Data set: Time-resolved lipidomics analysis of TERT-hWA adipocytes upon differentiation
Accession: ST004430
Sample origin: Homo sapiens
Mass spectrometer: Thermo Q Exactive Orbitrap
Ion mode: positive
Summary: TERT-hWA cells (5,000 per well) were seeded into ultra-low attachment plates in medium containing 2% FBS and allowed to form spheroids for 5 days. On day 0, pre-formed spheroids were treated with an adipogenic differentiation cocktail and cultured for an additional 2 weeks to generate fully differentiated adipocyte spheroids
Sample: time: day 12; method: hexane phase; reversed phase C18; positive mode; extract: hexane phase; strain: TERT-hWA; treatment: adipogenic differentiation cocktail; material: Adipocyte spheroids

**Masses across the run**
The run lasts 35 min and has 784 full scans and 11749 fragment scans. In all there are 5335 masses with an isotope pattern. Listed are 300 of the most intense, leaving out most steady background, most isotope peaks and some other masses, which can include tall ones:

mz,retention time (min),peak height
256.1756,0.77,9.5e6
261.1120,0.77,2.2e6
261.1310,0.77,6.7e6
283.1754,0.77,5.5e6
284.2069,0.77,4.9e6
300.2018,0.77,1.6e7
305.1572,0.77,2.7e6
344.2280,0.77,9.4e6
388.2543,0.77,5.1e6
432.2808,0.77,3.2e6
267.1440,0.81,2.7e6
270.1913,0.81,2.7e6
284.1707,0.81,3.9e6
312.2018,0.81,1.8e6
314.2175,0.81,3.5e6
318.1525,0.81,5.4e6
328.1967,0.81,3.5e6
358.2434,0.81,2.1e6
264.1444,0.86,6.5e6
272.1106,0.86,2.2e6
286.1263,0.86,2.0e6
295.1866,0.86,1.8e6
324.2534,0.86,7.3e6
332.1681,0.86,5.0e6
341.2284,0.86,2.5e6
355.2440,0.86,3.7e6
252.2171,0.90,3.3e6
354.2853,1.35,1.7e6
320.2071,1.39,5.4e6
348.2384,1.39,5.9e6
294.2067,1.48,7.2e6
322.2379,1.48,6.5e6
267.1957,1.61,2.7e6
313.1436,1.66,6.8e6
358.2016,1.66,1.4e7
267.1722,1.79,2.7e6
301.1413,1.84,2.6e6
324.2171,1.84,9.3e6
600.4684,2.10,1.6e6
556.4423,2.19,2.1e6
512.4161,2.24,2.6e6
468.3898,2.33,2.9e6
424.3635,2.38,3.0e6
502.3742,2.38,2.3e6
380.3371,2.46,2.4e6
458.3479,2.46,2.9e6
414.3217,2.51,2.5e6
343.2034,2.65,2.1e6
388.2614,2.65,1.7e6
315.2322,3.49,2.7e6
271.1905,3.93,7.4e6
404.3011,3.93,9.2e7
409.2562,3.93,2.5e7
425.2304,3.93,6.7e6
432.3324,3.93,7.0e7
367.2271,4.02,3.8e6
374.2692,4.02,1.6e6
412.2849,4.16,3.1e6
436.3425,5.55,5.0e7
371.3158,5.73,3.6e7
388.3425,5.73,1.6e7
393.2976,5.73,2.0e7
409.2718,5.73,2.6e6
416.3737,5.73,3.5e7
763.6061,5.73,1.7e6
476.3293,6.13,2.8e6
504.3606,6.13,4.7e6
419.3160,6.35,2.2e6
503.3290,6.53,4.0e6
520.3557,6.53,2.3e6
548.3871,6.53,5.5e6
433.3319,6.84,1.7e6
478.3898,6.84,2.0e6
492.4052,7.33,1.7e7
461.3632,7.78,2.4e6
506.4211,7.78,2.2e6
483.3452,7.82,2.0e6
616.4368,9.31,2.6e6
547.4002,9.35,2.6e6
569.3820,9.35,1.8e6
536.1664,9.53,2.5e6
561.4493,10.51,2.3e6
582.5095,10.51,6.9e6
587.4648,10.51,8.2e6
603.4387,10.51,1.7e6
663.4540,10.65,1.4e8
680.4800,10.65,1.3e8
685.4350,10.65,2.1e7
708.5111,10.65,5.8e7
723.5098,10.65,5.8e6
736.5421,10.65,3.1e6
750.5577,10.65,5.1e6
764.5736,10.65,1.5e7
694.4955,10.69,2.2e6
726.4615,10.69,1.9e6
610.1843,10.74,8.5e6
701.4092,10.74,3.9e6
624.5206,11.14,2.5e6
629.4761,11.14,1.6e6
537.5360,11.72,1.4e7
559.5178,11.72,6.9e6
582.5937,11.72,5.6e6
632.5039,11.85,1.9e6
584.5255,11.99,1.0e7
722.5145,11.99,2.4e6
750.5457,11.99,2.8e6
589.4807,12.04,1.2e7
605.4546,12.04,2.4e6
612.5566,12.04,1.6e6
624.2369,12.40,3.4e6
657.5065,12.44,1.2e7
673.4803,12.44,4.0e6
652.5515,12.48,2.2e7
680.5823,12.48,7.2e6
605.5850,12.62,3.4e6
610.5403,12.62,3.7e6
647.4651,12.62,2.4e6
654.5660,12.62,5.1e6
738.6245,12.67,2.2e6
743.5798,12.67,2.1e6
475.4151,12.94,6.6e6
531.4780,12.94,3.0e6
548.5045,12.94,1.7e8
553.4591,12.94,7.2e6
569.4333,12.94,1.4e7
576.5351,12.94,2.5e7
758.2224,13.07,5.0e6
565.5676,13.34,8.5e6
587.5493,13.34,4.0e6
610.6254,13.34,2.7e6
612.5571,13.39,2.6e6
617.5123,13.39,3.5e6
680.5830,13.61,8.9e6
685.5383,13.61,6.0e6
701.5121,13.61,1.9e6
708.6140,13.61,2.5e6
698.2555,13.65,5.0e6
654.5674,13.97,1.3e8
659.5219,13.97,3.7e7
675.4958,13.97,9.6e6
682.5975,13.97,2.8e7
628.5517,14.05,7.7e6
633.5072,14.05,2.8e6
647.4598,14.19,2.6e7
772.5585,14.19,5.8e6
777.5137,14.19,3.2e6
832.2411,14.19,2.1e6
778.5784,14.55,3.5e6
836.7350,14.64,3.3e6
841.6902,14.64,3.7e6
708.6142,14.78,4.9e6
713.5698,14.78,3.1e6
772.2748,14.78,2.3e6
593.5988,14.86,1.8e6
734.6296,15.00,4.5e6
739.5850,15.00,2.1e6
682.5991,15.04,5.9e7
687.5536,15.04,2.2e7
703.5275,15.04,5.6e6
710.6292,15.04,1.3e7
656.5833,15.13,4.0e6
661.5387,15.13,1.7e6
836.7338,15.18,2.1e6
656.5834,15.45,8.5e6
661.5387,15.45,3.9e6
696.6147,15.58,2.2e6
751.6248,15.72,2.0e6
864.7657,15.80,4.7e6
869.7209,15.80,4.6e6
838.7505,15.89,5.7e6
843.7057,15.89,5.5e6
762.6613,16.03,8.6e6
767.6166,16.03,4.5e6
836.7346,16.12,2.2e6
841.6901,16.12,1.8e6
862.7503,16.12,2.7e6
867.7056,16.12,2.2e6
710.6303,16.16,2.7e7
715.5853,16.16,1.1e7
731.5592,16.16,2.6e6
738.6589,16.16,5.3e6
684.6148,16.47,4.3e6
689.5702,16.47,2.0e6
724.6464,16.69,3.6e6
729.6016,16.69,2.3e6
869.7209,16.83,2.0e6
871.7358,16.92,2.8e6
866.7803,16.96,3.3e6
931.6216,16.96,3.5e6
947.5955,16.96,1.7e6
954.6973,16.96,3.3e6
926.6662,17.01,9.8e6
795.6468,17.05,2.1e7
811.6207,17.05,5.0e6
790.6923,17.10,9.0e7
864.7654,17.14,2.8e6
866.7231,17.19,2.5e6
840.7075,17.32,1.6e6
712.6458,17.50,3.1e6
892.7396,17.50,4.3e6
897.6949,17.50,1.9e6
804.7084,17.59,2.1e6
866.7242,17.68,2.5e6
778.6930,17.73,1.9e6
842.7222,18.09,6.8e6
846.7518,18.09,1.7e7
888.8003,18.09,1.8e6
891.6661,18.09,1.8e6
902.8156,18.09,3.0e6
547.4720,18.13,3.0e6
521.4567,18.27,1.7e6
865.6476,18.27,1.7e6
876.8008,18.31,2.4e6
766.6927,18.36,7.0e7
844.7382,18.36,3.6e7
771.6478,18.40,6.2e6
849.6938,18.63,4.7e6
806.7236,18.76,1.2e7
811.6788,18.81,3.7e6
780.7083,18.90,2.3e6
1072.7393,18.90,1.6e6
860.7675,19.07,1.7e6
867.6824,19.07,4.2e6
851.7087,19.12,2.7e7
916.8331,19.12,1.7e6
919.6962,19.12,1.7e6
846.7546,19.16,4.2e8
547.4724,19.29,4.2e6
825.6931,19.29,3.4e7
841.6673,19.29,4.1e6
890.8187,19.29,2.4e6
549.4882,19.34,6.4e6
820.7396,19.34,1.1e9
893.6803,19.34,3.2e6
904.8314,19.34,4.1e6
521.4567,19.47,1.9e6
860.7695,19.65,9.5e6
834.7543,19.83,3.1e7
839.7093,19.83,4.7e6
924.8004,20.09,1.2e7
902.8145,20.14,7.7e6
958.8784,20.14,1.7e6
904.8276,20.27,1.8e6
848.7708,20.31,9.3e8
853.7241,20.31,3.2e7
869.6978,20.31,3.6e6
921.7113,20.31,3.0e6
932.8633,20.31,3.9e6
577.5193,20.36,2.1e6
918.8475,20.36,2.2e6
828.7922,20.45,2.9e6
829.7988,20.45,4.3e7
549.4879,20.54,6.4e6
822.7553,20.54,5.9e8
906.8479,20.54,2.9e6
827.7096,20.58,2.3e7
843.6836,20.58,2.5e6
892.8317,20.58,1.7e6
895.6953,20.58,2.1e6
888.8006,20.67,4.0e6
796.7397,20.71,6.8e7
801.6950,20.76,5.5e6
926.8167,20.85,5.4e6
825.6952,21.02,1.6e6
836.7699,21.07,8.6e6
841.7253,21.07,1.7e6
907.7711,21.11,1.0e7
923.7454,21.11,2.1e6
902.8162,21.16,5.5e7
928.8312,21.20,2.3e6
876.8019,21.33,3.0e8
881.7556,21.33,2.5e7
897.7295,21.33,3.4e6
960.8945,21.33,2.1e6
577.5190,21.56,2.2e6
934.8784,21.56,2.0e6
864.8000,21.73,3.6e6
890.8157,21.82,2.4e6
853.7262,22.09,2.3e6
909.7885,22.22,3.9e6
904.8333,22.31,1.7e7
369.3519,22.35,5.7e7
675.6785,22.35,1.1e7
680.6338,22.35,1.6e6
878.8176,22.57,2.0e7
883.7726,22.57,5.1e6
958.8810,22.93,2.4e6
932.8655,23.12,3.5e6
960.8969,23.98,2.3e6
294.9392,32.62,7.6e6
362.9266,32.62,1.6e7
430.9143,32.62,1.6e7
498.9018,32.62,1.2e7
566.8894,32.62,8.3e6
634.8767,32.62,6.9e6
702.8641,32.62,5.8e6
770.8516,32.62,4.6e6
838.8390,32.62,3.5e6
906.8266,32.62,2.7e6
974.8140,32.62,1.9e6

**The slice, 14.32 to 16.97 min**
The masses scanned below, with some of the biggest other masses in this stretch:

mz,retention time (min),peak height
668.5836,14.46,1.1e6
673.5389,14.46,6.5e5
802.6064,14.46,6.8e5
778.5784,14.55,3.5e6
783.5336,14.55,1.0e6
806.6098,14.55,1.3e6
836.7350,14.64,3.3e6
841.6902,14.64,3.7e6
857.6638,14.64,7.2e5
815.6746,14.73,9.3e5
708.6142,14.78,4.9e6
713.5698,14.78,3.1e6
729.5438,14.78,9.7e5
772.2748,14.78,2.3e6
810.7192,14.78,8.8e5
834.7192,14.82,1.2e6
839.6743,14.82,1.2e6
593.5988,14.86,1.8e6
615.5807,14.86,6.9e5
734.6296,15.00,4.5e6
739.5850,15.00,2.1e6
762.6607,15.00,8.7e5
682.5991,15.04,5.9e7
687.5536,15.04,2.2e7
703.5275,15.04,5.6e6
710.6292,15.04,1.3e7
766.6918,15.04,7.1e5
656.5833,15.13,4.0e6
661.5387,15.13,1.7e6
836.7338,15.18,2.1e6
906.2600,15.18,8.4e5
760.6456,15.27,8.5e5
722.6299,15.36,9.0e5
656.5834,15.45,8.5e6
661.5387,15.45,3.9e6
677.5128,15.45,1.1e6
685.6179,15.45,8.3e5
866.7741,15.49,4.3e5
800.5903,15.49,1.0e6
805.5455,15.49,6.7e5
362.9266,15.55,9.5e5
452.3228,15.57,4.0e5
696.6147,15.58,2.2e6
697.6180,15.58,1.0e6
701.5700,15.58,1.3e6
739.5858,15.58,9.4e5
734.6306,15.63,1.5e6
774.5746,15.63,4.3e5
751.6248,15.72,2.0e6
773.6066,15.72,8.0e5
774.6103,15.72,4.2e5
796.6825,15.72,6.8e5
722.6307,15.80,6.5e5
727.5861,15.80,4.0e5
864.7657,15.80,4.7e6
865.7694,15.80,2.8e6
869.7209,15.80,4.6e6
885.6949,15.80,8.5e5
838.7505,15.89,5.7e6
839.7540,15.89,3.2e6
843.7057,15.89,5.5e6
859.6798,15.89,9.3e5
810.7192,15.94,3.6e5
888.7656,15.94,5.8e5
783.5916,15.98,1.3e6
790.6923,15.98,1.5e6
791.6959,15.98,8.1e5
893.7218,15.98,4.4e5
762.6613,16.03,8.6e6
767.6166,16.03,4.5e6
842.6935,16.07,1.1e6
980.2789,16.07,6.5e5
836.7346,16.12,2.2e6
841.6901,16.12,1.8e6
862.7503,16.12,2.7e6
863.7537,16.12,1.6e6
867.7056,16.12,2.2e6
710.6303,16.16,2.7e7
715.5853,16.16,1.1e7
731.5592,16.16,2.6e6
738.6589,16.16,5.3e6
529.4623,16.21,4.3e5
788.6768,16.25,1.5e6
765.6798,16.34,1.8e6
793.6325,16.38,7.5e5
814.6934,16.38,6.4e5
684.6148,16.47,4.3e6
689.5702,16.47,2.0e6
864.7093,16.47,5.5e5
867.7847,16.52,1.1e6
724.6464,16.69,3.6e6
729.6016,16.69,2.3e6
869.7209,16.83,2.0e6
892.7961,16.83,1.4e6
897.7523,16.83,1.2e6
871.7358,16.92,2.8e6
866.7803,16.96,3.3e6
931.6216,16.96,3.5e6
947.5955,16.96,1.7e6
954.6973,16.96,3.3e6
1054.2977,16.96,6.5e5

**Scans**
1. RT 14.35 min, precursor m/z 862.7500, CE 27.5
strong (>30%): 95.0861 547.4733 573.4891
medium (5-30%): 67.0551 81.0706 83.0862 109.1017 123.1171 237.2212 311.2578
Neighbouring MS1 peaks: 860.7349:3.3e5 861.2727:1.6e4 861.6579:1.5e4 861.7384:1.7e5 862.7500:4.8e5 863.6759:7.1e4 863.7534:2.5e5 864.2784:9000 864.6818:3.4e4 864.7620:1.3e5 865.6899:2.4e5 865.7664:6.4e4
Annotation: Best ion formula, uncertain: C53H100NO7+.
Peaks:
67.0551: C5H7+
81.0706: C6H9+
83.0862: C6H11+
95.0861: C7H11+
109.1017: C8H13+
123.1171: C9H15+
547.4733: C35H63O4+
573.4891: C37H65O4+

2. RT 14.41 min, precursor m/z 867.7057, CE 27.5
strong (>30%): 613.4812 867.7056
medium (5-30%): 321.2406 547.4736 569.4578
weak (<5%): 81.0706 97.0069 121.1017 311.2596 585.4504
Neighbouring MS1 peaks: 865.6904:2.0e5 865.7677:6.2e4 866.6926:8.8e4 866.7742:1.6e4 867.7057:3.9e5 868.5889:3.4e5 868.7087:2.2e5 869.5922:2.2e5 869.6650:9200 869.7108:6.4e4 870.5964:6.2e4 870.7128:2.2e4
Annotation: Best ion formula, uncertain: C53H96NaO7+.
Peaks:
81.0706: C6H9+
121.1017: C9H13+
311.2596: C19H35O3+
321.2406: C18H34NaO3+
585.4504: C35H62NaO5+
613.4812: C37H66NaO5+
867.7056: C53H96NaO7+ precursor

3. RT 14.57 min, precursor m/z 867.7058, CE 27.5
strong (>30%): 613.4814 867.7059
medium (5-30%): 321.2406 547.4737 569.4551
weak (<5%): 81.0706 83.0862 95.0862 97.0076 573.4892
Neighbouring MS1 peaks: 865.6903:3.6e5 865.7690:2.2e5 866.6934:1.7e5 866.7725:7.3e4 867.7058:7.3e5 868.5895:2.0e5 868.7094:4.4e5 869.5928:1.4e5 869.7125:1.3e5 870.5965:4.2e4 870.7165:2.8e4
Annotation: Best ion formula, uncertain: C53H96NaO7+.
Peaks:
81.0706: C6H9+
83.0862: C6H11+
95.0862: C7H11+
321.2406: C18H34NaO3+
569.4551: C35H62NaO4+
613.4814: C37H66NaO5+
867.7059: C53H96NaO7+ precursor

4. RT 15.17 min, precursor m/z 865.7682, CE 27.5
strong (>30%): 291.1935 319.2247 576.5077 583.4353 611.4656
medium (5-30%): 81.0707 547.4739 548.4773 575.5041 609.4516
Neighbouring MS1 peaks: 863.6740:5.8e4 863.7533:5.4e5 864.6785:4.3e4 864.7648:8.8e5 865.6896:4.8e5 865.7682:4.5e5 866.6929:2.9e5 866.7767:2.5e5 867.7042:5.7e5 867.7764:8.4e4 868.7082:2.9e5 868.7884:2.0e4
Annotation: Composition C53H102NO7+; not identified further. The selected precursor is its M+1 isotope peak. The spectrum may be mixed.

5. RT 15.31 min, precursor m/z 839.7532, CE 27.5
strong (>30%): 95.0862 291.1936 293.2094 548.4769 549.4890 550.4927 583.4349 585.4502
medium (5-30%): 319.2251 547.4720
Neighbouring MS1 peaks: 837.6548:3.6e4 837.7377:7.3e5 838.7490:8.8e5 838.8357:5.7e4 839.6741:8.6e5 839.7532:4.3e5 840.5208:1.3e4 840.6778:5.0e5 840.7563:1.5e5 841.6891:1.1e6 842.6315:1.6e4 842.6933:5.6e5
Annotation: Composition C51H100NO7+; not identified further. The selected precursor is its M+1 isotope peak. The spectrum may be mixed.

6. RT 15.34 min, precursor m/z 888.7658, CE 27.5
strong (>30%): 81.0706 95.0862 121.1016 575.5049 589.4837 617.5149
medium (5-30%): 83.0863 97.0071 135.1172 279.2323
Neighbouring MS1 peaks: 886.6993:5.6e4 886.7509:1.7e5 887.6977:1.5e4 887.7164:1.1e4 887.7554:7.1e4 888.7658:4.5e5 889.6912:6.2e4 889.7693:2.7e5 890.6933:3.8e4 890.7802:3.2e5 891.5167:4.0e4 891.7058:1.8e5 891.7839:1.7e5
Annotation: Best ion formula, uncertain: C55H102NO7+.
Peaks:
81.0706: C6H9+
83.0863: C6H11+
95.0862: C7H11+
121.1016: C9H13+
135.1172: C10H15+
279.2323: C18H31O2+
575.5049: C37H67O4+
589.4837: C37H65O5+
617.5149: C39H69O5+

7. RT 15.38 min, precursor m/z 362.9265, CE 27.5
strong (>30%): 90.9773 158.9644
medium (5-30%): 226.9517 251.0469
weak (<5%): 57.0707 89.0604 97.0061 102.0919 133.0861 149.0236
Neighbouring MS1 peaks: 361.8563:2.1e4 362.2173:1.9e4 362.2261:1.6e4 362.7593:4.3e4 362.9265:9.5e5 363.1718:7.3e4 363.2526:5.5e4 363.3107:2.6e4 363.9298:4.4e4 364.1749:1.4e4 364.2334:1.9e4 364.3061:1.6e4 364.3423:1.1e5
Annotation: Likely salt cluster ion.

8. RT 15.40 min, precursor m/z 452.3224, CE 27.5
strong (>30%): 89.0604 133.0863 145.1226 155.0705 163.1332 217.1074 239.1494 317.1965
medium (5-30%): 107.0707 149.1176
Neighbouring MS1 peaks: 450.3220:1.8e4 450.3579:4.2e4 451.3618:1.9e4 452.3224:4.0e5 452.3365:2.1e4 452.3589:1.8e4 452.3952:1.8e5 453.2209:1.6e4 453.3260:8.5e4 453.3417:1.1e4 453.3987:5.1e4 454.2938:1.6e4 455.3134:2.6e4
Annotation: Likely Bis[2-(2-butoxyethoxy)ethyl] hexandioate, CCCCOCCOCCOC(=O)CCCCC(=O)OCCOCCOCCCC (C22H42O8, [M+NH4]+).
Peaks:
89.0604: C4H9O2+
107.0707: C4H11O3+
133.0863: C6H13O3+
145.1226: C8H17O2+
149.1176: C7H17O3+
155.0705: C8H11O3+
163.1332: C8H19O3+
217.1074: C10H17O5+
239.1494: C10H23O6+
Ranked candidates for C22H42O8 [M+NH4]+:
Bis[2-(2-butoxyethoxy)ethyl] hexandioate, CCCCOCCOCCOC(=O)CCCCC(=O)OCCOCCOCCCC (72%)
none of these (28%)

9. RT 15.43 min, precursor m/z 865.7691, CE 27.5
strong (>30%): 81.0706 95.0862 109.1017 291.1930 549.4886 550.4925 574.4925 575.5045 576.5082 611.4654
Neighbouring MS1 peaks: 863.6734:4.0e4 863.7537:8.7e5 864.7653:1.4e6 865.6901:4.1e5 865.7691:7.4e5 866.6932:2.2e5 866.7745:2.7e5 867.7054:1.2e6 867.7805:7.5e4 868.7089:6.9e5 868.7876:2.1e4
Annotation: Composition C53H102NO7+; not identified further. The selected precursor is its M+1 isotope peak.

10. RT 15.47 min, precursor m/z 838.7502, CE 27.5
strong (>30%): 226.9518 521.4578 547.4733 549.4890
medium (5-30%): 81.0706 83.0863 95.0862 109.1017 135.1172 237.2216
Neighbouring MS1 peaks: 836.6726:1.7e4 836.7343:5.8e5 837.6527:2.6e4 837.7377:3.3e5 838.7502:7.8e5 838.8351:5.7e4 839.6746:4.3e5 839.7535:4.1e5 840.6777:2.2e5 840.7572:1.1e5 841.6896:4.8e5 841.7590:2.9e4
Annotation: Best ion formula, uncertain: C51H100NO7+.
Peaks:
81.0706: C6H9+
83.0863: C6H11+
95.0862: C7H11+
109.1017: C8H13+
135.1172: C10H15+
237.2216: C16H29O+
521.4578: C33H61O4+
549.4890: C35H65O4+

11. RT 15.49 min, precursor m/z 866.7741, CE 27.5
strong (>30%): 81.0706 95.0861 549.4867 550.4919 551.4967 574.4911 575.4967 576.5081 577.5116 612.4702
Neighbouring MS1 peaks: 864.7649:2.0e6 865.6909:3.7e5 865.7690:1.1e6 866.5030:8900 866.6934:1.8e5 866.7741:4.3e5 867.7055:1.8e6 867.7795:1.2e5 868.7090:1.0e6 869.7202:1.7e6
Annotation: Best ion formula, uncertain: C53H102NO7+. The selected precursor is its M+2 isotope peak.

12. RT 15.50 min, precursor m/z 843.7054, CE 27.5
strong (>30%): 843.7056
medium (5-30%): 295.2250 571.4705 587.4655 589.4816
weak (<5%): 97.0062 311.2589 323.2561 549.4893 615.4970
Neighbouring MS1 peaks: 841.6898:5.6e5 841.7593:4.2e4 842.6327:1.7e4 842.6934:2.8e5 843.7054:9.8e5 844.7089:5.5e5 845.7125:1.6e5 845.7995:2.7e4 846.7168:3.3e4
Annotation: Comes out with scan 10, and the two masses fit one molecule, C51H96O7, as [M+NH4]+ there and [M+Na]+ here. So this ion is probably C51H96NaO7+.
Peaks:
295.2250: C16H32NaO3+
311.2589: C19H35O3+
323.2561: C18H36NaO3+
571.4705: C35H64NaO4+
587.4655: C35H64NaO5+
589.4816: C35H66NaO5+
615.4970: C37H68NaO5+
843.7056: C51H96NaO7+ precursor

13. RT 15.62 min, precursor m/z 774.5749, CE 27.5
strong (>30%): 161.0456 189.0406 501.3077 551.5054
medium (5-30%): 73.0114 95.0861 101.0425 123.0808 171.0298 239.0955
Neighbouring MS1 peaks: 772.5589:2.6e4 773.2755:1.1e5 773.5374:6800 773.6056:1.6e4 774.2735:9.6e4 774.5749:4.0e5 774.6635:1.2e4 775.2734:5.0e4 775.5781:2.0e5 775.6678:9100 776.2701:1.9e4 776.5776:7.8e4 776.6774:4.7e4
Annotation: By mass alone: 171.0298 C7H7O5+, 123.0808 C8H11O+, 95.0861 C7H11+. Formula: undetermined. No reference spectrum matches.

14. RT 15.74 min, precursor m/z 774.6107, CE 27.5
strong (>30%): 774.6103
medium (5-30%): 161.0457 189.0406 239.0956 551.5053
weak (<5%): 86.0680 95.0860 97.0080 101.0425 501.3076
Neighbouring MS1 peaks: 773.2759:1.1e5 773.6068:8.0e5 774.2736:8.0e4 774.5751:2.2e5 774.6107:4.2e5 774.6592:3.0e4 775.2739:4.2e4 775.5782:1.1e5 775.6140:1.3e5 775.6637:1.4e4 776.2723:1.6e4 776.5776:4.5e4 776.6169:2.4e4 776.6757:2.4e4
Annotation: By mass alone: 95.0860 C7H11+. Formula: undetermined. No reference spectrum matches.

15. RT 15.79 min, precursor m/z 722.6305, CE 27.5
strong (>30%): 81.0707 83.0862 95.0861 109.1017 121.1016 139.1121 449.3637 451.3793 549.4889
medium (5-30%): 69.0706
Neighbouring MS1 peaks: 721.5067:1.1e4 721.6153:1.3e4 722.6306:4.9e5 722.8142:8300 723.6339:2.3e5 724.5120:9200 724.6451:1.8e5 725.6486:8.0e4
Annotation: Level 3: TG 41:2 | C44H80O6 | [M+NH4]+.
Peaks:
69.0706: C5H9+
81.0707: C6H9+
83.0862: C6H11+
95.0861: C7H11+
109.1017: C8H13+
121.1016: C9H13+
139.1121: C9H15O+
449.3637: C28H49O4+
451.3793: C28H51O4+
549.4889: C35H65O4+ loss of C9H19NO2

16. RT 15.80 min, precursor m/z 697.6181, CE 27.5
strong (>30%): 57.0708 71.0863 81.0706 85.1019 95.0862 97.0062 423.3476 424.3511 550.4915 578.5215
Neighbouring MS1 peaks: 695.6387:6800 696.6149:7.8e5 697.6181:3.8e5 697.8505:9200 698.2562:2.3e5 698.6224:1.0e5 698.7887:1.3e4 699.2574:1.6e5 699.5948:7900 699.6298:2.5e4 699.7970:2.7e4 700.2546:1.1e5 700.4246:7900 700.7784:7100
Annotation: Composition C42H82NO6+; not identified further. The selected precursor is its M+1 isotope peak.

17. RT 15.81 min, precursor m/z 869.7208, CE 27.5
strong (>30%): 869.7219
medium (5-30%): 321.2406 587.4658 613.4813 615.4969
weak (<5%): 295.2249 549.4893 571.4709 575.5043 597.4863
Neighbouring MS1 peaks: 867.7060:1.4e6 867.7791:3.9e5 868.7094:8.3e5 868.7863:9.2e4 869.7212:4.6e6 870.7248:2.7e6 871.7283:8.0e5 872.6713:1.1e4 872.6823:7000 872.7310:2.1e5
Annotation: Best ion formula, uncertain: C53H98NaO7+.
Peaks:
295.2249: C16H32NaO3+
321.2406: C18H34NaO3+
571.4709: C35H64NaO4+
587.4658: C35H64NaO5+
597.4863: C37H66NaO4+
613.4813: C37H66NaO5+
615.4969: C37H68NaO5+
869.7219: C53H98NaO7+ precursor

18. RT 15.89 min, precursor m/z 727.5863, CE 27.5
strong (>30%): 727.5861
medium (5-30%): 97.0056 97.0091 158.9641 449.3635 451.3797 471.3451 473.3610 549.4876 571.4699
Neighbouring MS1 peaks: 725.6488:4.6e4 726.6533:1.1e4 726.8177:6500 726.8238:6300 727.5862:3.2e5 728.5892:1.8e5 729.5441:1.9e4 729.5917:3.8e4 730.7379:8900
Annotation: Comes out with scan 15, and the two masses fit one molecule, C44H80O6, as [M+NH4]+ there and [M+Na]+ here. That would make the ion C44H80NaO6+.
Peaks:
471.3451: C28H48NaO4+
473.3610: C28H50NaO4+
549.4876: C33H66NaO4+ loss of C11H14O2
571.4699: C35H64NaO4+ loss of C9H16O2
727.5861: C44H80NaO6+ precursor

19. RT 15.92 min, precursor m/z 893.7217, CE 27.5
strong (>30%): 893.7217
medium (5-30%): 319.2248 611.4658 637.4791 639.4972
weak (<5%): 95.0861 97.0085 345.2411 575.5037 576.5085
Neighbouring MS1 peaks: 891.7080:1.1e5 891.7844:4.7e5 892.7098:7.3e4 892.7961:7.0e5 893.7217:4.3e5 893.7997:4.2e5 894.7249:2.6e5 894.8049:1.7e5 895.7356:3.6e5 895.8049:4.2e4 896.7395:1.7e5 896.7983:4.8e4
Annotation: Best ion formula, uncertain: C55H98NaO7+.
Peaks:
95.0861: C7H11+
319.2248: C18H32NaO3+
345.2411: C20H34NaO3+
611.4658: C37H64NaO5+
639.4972: C39H68NaO5+
893.7217: C55H98NaO7+ precursor

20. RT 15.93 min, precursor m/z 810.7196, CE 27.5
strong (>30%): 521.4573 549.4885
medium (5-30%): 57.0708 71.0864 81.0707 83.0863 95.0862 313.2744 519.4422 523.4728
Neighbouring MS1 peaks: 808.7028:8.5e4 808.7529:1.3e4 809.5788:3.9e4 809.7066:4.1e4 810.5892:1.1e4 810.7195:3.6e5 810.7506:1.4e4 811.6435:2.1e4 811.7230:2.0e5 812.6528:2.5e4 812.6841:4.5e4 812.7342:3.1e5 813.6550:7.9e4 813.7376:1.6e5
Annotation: Likely formula C49H92O7 ([M+NH4]+, ion C49H96NO7+).
Peaks:
57.0708: C4H9+
71.0864: C5H11+
81.0707: C6H9+
83.0863: C6H11+
95.0862: C7H11+
313.2744: C19H37O3+
521.4573: C33H61O4+
523.4728: C33H63O4+
549.4885: C35H65O4+

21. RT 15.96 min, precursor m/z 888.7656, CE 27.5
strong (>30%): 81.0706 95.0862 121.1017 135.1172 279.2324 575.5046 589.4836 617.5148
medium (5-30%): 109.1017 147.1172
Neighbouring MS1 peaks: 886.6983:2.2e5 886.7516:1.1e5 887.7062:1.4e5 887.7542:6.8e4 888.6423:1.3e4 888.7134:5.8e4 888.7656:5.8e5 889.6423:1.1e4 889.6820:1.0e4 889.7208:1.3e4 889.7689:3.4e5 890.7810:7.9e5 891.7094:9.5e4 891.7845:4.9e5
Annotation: Best ion formula, uncertain: C55H102NO7+.
Peaks:
81.0706: C6H9+
95.0862: C7H11+
109.1017: C8H13+
121.1017: C9H13+
135.1172: C10H15+
147.1172: C11H15+
279.2324: C18H31O2+
575.5046: C37H67O4+
589.4836: C37H65O5+
617.5148: C39H69O5+

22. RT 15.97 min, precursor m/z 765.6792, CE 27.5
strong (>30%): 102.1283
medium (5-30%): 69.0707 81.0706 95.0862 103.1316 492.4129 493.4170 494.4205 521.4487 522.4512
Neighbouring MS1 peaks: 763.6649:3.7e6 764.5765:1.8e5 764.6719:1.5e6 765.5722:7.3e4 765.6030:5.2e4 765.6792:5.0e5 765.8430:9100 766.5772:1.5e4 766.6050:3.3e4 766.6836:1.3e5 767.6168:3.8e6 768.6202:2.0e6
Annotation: By mass alone: 102.1283 C6H16N+, 95.0862 C7H11+, 81.0706 C6H9+, 69.0707 C5H9+. Formula: undetermined. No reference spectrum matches.

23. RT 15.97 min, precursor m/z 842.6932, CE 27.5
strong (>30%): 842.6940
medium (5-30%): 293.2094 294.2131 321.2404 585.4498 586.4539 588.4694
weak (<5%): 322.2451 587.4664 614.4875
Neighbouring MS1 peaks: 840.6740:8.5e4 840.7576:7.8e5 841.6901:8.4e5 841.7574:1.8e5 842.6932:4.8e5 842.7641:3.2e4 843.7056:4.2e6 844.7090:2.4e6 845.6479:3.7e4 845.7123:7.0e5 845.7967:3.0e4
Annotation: Composition C51H94NaO7+; not identified further. The selected precursor is its M+1 isotope peak.

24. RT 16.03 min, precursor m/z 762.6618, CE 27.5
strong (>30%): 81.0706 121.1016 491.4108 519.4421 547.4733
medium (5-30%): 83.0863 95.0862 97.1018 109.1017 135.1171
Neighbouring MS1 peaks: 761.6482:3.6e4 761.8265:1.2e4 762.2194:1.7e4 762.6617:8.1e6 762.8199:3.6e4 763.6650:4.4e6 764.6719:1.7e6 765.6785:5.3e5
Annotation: Level 3: TG 44:3 | C47H84O6 | [M+NH4]+. Only the total of carbons and double bonds is known.
Peaks:
81.0706: C6H9+
83.0863: C6H11+
95.0862: C7H11+
97.1018: C7H13+
109.1017: C8H13+
121.1016: C9H13+
135.1171: C10H15+
491.4108: C31H55O4+
519.4421: C33H59O4+
547.4733: C35H63O4+

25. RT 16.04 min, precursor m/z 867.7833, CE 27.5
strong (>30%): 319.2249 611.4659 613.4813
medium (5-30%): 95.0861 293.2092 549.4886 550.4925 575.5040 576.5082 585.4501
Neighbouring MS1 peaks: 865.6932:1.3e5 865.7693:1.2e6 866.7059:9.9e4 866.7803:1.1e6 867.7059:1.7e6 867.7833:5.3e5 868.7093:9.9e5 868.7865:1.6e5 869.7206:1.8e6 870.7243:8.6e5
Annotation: Composition C53H104NO7+; not identified further. The selected precursor is its M+1 isotope peak. The spectrum may be mixed.

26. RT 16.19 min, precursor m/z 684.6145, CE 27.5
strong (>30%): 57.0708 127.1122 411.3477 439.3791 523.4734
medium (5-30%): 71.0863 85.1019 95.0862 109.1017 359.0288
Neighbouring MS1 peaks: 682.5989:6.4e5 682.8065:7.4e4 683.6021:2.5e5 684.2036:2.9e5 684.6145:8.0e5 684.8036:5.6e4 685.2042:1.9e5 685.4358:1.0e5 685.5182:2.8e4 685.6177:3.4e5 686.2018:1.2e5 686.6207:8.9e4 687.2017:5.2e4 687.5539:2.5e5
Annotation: [M+NH4]+ of TG 38:0, C41H78O6 (rule-based lipid annotation).
Peaks:
57.0708: C4H9+
71.0863: C5H11+
85.1019: C6H13+
95.0862: C7H11+
109.1017: C8H13+
127.1122: C8H15O+
411.3477: C25H47O4+
439.3791: C27H51O4+
523.4734: C33H63O4+ loss of C8H19NO2

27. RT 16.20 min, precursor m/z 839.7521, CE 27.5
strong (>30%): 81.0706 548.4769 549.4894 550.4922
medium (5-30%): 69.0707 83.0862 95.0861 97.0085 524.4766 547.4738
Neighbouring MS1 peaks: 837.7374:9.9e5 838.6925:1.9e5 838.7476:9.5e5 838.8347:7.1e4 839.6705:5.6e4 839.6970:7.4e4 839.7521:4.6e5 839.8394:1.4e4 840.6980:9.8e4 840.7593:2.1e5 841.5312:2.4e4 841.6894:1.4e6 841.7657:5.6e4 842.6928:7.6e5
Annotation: Best ion formula, uncertain: C51H100NO7+. The selected precursor is its M+1 isotope peak.

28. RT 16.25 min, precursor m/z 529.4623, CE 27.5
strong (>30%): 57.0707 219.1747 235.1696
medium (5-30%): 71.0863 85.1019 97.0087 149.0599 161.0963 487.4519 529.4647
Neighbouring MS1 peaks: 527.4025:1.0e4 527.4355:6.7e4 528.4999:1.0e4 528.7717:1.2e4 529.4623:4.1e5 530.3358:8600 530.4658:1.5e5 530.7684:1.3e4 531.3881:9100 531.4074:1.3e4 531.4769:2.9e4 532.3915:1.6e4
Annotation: Best ion formula, uncertain: C35H61O3+.
Peaks:
57.0707: C4H9+
71.0863: C5H11+
85.1019: C6H13+
149.0599: C9H9O2+
161.0963: C11H13O+
219.1747: C15H23O+
235.1696: C15H23O2+
487.4519: C33H59O2+ loss of C2H2O
529.4647: C35H61O3+ precursor

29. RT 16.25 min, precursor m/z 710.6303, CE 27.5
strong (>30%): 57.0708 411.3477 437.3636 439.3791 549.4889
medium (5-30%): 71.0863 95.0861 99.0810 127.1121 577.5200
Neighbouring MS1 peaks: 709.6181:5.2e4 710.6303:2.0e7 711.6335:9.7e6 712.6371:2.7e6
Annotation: [M+NH4]+ of TG 40:1, C43H80O6 (rule-based lipid annotation).
Peaks:
57.0708: C4H9+
71.0863: C5H11+
95.0861: C7H11+
99.0810: C6H11O+
127.1121: C8H15O+
411.3477: C25H47O4+
437.3636: C27H49O4+
439.3791: C27H51O4+
549.4889: C35H65O4+ loss of C8H19NO2
577.5200: C37H69O4+ loss of C6H15NO2

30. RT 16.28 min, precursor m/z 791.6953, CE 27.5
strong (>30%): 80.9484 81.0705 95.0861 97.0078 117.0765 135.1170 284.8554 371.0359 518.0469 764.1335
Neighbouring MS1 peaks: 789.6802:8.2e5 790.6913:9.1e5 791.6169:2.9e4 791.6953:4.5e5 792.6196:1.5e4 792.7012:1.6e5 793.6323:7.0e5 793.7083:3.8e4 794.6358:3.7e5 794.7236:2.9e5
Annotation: Best ion formula, uncertain: C49H92NO6+. The selected precursor is its M+1 isotope peak.

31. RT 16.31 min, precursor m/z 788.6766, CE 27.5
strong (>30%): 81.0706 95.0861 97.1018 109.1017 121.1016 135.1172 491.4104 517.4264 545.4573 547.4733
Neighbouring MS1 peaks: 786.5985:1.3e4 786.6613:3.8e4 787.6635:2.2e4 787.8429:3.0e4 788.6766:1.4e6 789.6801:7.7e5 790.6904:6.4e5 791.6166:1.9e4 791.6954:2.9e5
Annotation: Level 3: TG 46:4 | C49H86O6 | [M+NH4]+.
Peaks:
81.0706: C6H9+
95.0861: C7H11+
97.1018: C7H13+
109.1017: C8H13+
121.1016: C9H13+
135.1172: C10H15+
491.4104: C31H55O4+
517.4264: C33H57O4+
545.4573: C35H61O4+
547.4733: C35H63O4+

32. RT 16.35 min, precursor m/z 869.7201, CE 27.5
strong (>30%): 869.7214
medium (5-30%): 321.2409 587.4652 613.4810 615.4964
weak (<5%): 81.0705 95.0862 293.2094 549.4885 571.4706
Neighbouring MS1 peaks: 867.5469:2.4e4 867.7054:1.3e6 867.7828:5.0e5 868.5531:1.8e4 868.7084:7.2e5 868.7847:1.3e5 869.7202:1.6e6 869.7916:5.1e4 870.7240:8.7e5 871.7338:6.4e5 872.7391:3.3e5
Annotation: Best ion formula, uncertain: C53H98NaO7+.
Peaks:
81.0705: C6H9+
95.0862: C7H11+
293.2094: C16H30NaO3+
321.2409: C18H34NaO3+
571.4706: C35H64NaO4+
587.4652: C35H64NaO5+
613.4810: C37H66NaO5+
615.4964: C37H68NaO5+
869.7214: C53H98NaO7+ precursor

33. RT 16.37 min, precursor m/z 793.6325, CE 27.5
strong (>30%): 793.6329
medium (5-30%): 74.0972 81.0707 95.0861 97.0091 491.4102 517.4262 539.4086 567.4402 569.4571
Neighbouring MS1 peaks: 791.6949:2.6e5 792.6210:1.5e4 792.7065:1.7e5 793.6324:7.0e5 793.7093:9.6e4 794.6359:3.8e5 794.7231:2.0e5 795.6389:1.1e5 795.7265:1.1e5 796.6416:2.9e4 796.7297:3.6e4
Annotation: Likely formula C49H86O6 ([M+Na]+, ion C49H86NaO6+). Likely class: Glycerolipids.
Peaks:
81.0707: C6H9+
95.0861: C7H11+
539.4086: C33H56NaO4+
567.4402: C35H60NaO4+
793.6329: C49H86NaO6+ precursor

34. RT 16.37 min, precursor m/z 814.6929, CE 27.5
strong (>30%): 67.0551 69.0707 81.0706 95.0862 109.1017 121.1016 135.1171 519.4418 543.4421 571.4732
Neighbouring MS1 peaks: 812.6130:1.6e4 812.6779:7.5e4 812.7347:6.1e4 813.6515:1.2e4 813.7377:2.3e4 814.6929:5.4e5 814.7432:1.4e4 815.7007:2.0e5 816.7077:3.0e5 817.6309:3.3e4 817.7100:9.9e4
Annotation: [M+NH4]+ of TG 48:5, C51H88O6 (rule-based lipid annotation).
Peaks:
67.0551: C5H7+
69.0707: C5H9+
81.0706: C6H9+
95.0862: C7H11+
109.1017: C8H13+
121.1016: C9H13+
135.1171: C10H15+
519.4418: C33H59O4+
543.4421: C35H59O4+
571.4732: C37H63O4+

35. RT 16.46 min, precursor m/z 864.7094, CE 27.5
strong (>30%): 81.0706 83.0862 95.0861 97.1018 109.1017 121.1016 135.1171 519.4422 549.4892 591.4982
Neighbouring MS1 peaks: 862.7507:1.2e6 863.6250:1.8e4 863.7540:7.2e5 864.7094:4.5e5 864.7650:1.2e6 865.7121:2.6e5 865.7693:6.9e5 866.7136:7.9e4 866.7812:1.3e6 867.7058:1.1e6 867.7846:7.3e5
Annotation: Best ion formula, uncertain: C55H94NO6+. The spectrum may be mixed.
Peaks:
81.0706: C6H9+
83.0862: C6H11+
95.0861: C7H11+
97.1018: C7H13+
109.1017: C8H13+
121.1016: C9H13+
135.1171: C10H15+
519.4422: C33H59O4+
549.4892: C35H65O4+

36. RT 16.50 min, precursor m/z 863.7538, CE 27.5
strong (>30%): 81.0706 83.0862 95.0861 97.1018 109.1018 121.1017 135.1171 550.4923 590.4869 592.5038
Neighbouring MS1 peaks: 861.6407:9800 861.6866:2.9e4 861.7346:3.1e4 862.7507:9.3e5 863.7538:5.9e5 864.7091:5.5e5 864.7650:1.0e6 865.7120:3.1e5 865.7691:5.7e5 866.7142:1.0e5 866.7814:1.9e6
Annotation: Composition C53H100NO7+; not identified further. Likely class: Glycerolipids. The selected precursor is its M+1 isotope peak.

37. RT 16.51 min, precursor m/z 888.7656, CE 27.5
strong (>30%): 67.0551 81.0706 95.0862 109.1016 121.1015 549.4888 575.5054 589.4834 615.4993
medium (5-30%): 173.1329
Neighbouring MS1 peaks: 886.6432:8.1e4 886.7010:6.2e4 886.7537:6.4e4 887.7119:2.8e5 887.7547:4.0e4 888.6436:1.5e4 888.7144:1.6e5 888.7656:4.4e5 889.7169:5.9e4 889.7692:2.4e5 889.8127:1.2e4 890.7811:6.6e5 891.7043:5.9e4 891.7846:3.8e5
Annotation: Best ion formula, uncertain: C55H102NO7+.
Peaks:
67.0551: C5H7+
81.0706: C6H9+
95.0862: C7H11+
109.1016: C8H13+
121.1015: C9H13+
173.1329: C13H17+
549.4888: C35H65O4+
575.5054: C37H67O4+
589.4834: C37H65O5+
615.4993: C39H67O5+

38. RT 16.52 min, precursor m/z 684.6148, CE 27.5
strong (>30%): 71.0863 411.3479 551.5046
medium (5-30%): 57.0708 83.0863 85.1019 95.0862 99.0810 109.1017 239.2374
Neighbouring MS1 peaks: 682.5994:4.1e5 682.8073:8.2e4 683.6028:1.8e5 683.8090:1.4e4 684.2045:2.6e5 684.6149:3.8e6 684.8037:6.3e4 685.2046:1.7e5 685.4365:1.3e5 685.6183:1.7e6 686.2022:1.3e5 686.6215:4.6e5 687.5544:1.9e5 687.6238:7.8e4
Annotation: Lipid: TG 38:0 (C41H78O6, [M+NH4]+). Only the total of carbons and double bonds is known.
Peaks:
57.0708: C4H9+
71.0863: C5H11+
83.0863: C6H11+
85.1019: C6H13+
95.0862: C7H11+
99.0810: C6H11O+
109.1017: C8H13+
239.2374: C16H31O+
411.3479: C25H47O4+
551.5046: C35H67O4+ loss of C6H15NO2

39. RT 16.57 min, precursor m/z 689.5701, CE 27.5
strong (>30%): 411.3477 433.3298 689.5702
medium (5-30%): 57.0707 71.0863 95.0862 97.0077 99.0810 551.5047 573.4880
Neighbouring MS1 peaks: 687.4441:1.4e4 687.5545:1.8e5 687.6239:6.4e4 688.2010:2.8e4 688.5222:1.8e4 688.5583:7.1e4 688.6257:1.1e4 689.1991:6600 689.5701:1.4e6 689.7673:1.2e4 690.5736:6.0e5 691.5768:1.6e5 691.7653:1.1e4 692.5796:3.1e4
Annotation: This mass peaks at the same time as that of scan 26, and together they fit one molecule, C41H78O6, as [M+NH4]+ there and [M+Na]+ here. That would make the ion C41H78NaO6+.
Peaks:
57.0707: C4H9+
71.0863: C5H11+
95.0862: C7H11+
99.0810: C6H11O+
433.3298: C25H46NaO4+
573.4880: C35H66NaO4+ loss of C6H12O2
689.5702: C41H78NaO6+ precursor

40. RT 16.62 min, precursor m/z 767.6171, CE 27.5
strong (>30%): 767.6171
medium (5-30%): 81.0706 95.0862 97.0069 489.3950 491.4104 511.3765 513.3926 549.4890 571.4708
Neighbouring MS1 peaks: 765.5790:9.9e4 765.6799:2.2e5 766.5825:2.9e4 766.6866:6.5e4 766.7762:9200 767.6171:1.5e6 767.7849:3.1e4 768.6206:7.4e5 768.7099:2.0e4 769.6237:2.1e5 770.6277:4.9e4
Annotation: This mass peaks at the same time as that of scan 24, and the two masses fit one molecule, C47H84O6, as [M+NH4]+ there and [M+Na]+ here. That would make the ion C47H84NaO6+.
Peaks:
81.0706: C6H9+
95.0862: C7H11+
511.3765: C31H52NaO4+
513.3926: C31H54NaO4+
571.4708: C35H64NaO4+ loss of C12H20O2
767.6171: C47H84NaO6+ precursor

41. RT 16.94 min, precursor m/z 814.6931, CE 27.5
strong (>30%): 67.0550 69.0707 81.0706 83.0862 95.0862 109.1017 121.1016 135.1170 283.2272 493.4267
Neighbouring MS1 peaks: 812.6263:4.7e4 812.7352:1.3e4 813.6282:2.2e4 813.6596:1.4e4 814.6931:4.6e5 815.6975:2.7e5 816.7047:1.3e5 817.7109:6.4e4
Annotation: Level 3: TG 48:5 | C51H88O6 | [M+NH4]+. Sum composition; the individual chains are not resolved.
Peaks:
67.0550: C5H7+
69.0707: C5H9+
81.0706: C6H9+
83.0862: C6H11+
95.0862: C7H11+
109.1017: C8H13+
121.1016: C9H13+
135.1170: C10H15+
283.2272: C17H31O3+
493.4267: C31H57O4+

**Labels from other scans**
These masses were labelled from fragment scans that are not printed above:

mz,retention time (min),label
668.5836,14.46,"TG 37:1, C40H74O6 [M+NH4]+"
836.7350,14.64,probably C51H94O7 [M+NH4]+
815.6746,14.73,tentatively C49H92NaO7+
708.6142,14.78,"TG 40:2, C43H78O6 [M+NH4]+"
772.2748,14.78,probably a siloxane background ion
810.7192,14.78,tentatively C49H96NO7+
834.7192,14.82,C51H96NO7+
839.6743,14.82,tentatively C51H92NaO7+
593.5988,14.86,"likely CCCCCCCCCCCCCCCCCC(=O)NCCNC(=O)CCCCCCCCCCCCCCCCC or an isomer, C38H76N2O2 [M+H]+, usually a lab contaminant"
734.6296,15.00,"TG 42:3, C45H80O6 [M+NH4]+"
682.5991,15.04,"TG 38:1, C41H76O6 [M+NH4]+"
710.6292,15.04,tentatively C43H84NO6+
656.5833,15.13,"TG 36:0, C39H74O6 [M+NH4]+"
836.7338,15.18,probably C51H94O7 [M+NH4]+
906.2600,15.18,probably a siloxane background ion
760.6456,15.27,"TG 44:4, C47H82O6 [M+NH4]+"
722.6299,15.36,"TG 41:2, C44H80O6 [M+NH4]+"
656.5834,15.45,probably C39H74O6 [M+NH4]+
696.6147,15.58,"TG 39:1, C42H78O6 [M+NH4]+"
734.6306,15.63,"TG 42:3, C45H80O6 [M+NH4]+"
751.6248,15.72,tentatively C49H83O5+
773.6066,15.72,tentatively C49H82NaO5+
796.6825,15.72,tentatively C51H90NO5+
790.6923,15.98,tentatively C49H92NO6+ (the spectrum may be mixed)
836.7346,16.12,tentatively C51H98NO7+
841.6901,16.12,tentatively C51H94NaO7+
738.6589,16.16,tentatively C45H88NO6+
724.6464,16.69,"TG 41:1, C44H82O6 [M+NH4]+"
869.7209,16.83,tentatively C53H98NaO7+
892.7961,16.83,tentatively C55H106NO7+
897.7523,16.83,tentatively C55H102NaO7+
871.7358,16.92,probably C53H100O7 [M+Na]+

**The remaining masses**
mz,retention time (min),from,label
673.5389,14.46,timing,probably [M+Na]+ of the molecule that gives 668.5836 (TG 37:1)
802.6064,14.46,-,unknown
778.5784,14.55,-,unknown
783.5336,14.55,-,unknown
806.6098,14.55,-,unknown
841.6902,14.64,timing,probably [M+Na]+ of the molecule that gives 836.7350 (C51H94O7)
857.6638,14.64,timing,probably [M+K]+ of the molecule that gives 836.7350 (C51H94O7)
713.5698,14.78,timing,probably [M+Na]+ of the molecule that gives 708.6142 (TG 40:2)
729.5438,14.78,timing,probably [M+K]+ of the molecule that gives 708.6142 (TG 40:2)
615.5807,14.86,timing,"probably [M+Na]+ of the molecule that gives 593.5988 (C38H76N2O2), usually a lab contaminant"
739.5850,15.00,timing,probably [M+Na]+ of the molecule that gives 734.6296 (TG 42:3)
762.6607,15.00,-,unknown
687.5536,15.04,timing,probably [M+Na]+ of the molecule that gives 682.5991 (TG 38:1)
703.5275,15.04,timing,probably [M+K]+ of the molecule that gives 682.5991 (TG 38:1)
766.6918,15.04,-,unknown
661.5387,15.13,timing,probably [M+Na]+ of the molecule that gives 656.5833 (TG 36:0)
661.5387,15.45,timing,probably [M+Na]+ of the molecule that gives 656.5834 (C39H74O6)
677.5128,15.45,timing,probably [M+K]+ of the molecule that gives 656.5834 (C39H74O6)
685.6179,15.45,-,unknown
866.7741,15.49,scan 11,perhaps an isotope peak of C53H102NO7+
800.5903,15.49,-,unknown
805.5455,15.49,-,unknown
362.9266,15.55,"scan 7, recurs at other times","probably a salt cluster ion (perhaps background, or a peak's tail)"
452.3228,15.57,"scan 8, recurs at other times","likely Bis[2-(2-butoxyethoxy)ethyl] hexandioate, C22H42O8 [M+NH4]+, usually a lab contaminant (perhaps background, or a peak's tail)"
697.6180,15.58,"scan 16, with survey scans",probably an isotope peak of 696.6147
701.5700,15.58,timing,probably [M+Na]+ of the molecule that gives 696.6147 (TG 39:1)
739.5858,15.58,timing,probably [M+Na]+ of the molecule that gives 734.6306 (TG 42:3)
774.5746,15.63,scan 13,unknown
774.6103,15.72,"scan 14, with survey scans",probably an isotope peak of 773.6066
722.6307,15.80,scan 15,"TG 41:2, C44H80O6 [M+NH4]+"
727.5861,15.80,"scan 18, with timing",probably [M+Na]+ of the molecule that gives 722.6307 (TG 41:2)
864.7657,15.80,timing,probably [M+NH4]+ of the molecule that gives 869.7209 (tentatively C53H98O7)
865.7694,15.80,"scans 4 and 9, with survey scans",probably an isotope peak of 864.7657
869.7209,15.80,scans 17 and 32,"tentatively C53H98NaO7+, which with 864.7657 and 885.6949 fits [M+Na]+ of C53H98O7"
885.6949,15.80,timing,probably [M+K]+ of the molecule that gives 869.7209 (tentatively C53H98O7)
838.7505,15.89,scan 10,"tentatively C51H100NO7+, which with 843.7057 and 859.6798 fits [M+NH4]+ of C51H96O7"
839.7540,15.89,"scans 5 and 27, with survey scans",probably an isotope peak of 838.7505
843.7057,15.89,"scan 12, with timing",probably [M+Na]+ of the molecule that gives 838.7505 (tentatively C51H96O7)
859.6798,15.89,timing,probably [M+K]+ of the molecule that gives 838.7505 (tentatively C51H96O7)
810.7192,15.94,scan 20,probably C49H92O7 [M+NH4]+
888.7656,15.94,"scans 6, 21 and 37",tentatively C55H102NO7+
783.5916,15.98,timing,probably [M+K]+ of the molecule that gives 762.6613 (TG 44:3)
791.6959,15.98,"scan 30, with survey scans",probably an isotope peak of 790.6923
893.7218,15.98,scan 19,tentatively C55H98NaO7+
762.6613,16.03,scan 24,"TG 44:3, C47H84O6 [M+NH4]+"
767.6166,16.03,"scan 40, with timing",probably [M+Na]+ of the molecule that gives 762.6613 (TG 44:3)
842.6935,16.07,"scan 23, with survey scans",probably an isotope peak of 841.6901
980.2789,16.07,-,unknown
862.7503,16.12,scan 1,tentatively C53H100NO7+
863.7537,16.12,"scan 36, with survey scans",probably an isotope peak of 862.7503
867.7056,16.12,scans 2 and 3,tentatively C53H96NaO7+
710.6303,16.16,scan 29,"TG 40:1, C43H80O6 [M+NH4]+"
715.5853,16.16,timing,probably [M+Na]+ of the molecule that gives 710.6303 (TG 40:1)
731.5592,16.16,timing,probably [M+K]+ of the molecule that gives 710.6303 (TG 40:1)
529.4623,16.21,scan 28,tentatively C35H61O3+
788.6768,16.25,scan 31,"TG 46:4, C49H86O6 [M+NH4]+"
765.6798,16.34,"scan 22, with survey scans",probably an isotope peak of 764.6755
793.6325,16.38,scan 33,probably C49H86O6 [M+Na]+
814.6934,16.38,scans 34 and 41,"TG 48:5, C51H88O6 [M+NH4]+"
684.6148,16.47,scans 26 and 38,"TG 38:0, C41H78O6 [M+NH4]+"
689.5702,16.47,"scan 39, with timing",probably [M+Na]+ of the molecule that gives 684.6148 (TG 38:0)
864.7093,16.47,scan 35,tentatively C55H94NO6+ (the spectrum may be mixed)
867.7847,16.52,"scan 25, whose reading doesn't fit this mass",unknown
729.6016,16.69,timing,probably [M+Na]+ of the molecule that gives 724.6464 (TG 41:1)
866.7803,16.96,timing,probably [M+NH4]+ of the molecule that gives 871.7358 (C53H100O7)
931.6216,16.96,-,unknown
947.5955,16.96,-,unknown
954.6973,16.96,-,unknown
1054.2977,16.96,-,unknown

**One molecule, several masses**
- At 14.46 min, 2 masses probably come from one molecule, TG 37:1 (C40H74O6): 668.5836 [M+NH4]+ and 673.5389 [M+Na]+.
- At 14.64 min, 3 masses probably come from one molecule, C51H94O7: 836.7350 [M+NH4]+, 841.6902 [M+Na]+ and 857.6638 [M+K]+.
- At 14.78 min, 3 masses probably come from one molecule, TG 40:2 (C43H78O6): 708.6142 [M+NH4]+, 713.5698 [M+Na]+ and 729.5438 [M+K]+.
- At 14.86 min, 2 masses probably come from one molecule, likely CCCCCCCCCCCCCCCCCC(=O)NCCNC(=O)CCCCCCCCCCCCCCCCC or an isomer (C38H76N2O2), usually a lab contaminant: 593.5988 [M+H]+ and 615.5807 [M+Na]+.
- At 15.00 min, 2 masses probably come from one molecule, TG 42:3 (C45H80O6): 734.6296 [M+NH4]+ and 739.5850 [M+Na]+.
- At 15.04 min, 3 masses probably come from one molecule, TG 38:1 (C41H76O6): 682.5991 [M+NH4]+, 687.5536 [M+Na]+ and 703.5275 [M+K]+.
- At 15.13 min, 2 masses probably come from one molecule, TG 36:0 (C39H74O6): 656.5833 [M+NH4]+ and 661.5387 [M+Na]+.
- At 15.45 min, 3 masses probably come from one molecule, C39H74O6: 656.5834 [M+NH4]+, 661.5387 [M+Na]+ and 677.5128 [M+K]+.
- At 15.58 min, 2 masses probably come from one molecule, TG 39:1 (C42H78O6): 696.6147 [M+NH4]+ and 701.5700 [M+Na]+.
- At 15.63 min, 2 masses probably come from one molecule, TG 42:3 (C45H80O6): 734.6306 [M+NH4]+ and 739.5858 [M+Na]+.
- At 15.80 min, 2 masses probably come from one molecule, TG 41:2 (C44H80O6): 722.6307 [M+NH4]+ and 727.5861 [M+Na]+.
- At 15.80 min, 3 masses probably come from one molecule, C53H98O7: 869.7209 [M+Na]+, 864.7657 [M+NH4]+ and 885.6949 [M+K]+.
- At 15.89 min, 3 masses probably come from one molecule, C51H96O7: 838.7505 [M+NH4]+, 843.7057 [M+Na]+ and 859.6798 [M+K]+.
- At 16.03 min, 3 masses probably come from one molecule, TG 44:3 (C47H84O6): 762.6613 [M+NH4]+, 767.6166 [M+Na]+ and 783.5916 [M+K]+.
- At 16.16 min, 3 masses probably come from one molecule, TG 40:1 (C43H80O6): 710.6303 [M+NH4]+, 715.5853 [M+Na]+ and 731.5592 [M+K]+.
- At 16.47 min, 2 masses probably come from one molecule, TG 38:0 (C41H78O6): 684.6148 [M+NH4]+ and 689.5702 [M+Na]+.
- At 16.69 min, 2 masses probably come from one molecule, TG 41:1 (C44H82O6): 724.6464 [M+NH4]+ and 729.6016 [M+Na]+.
- At 16.92 min, 2 masses probably come from one molecule, C53H100O7: 871.7358 [M+Na]+ and 866.7803 [M+NH4]+.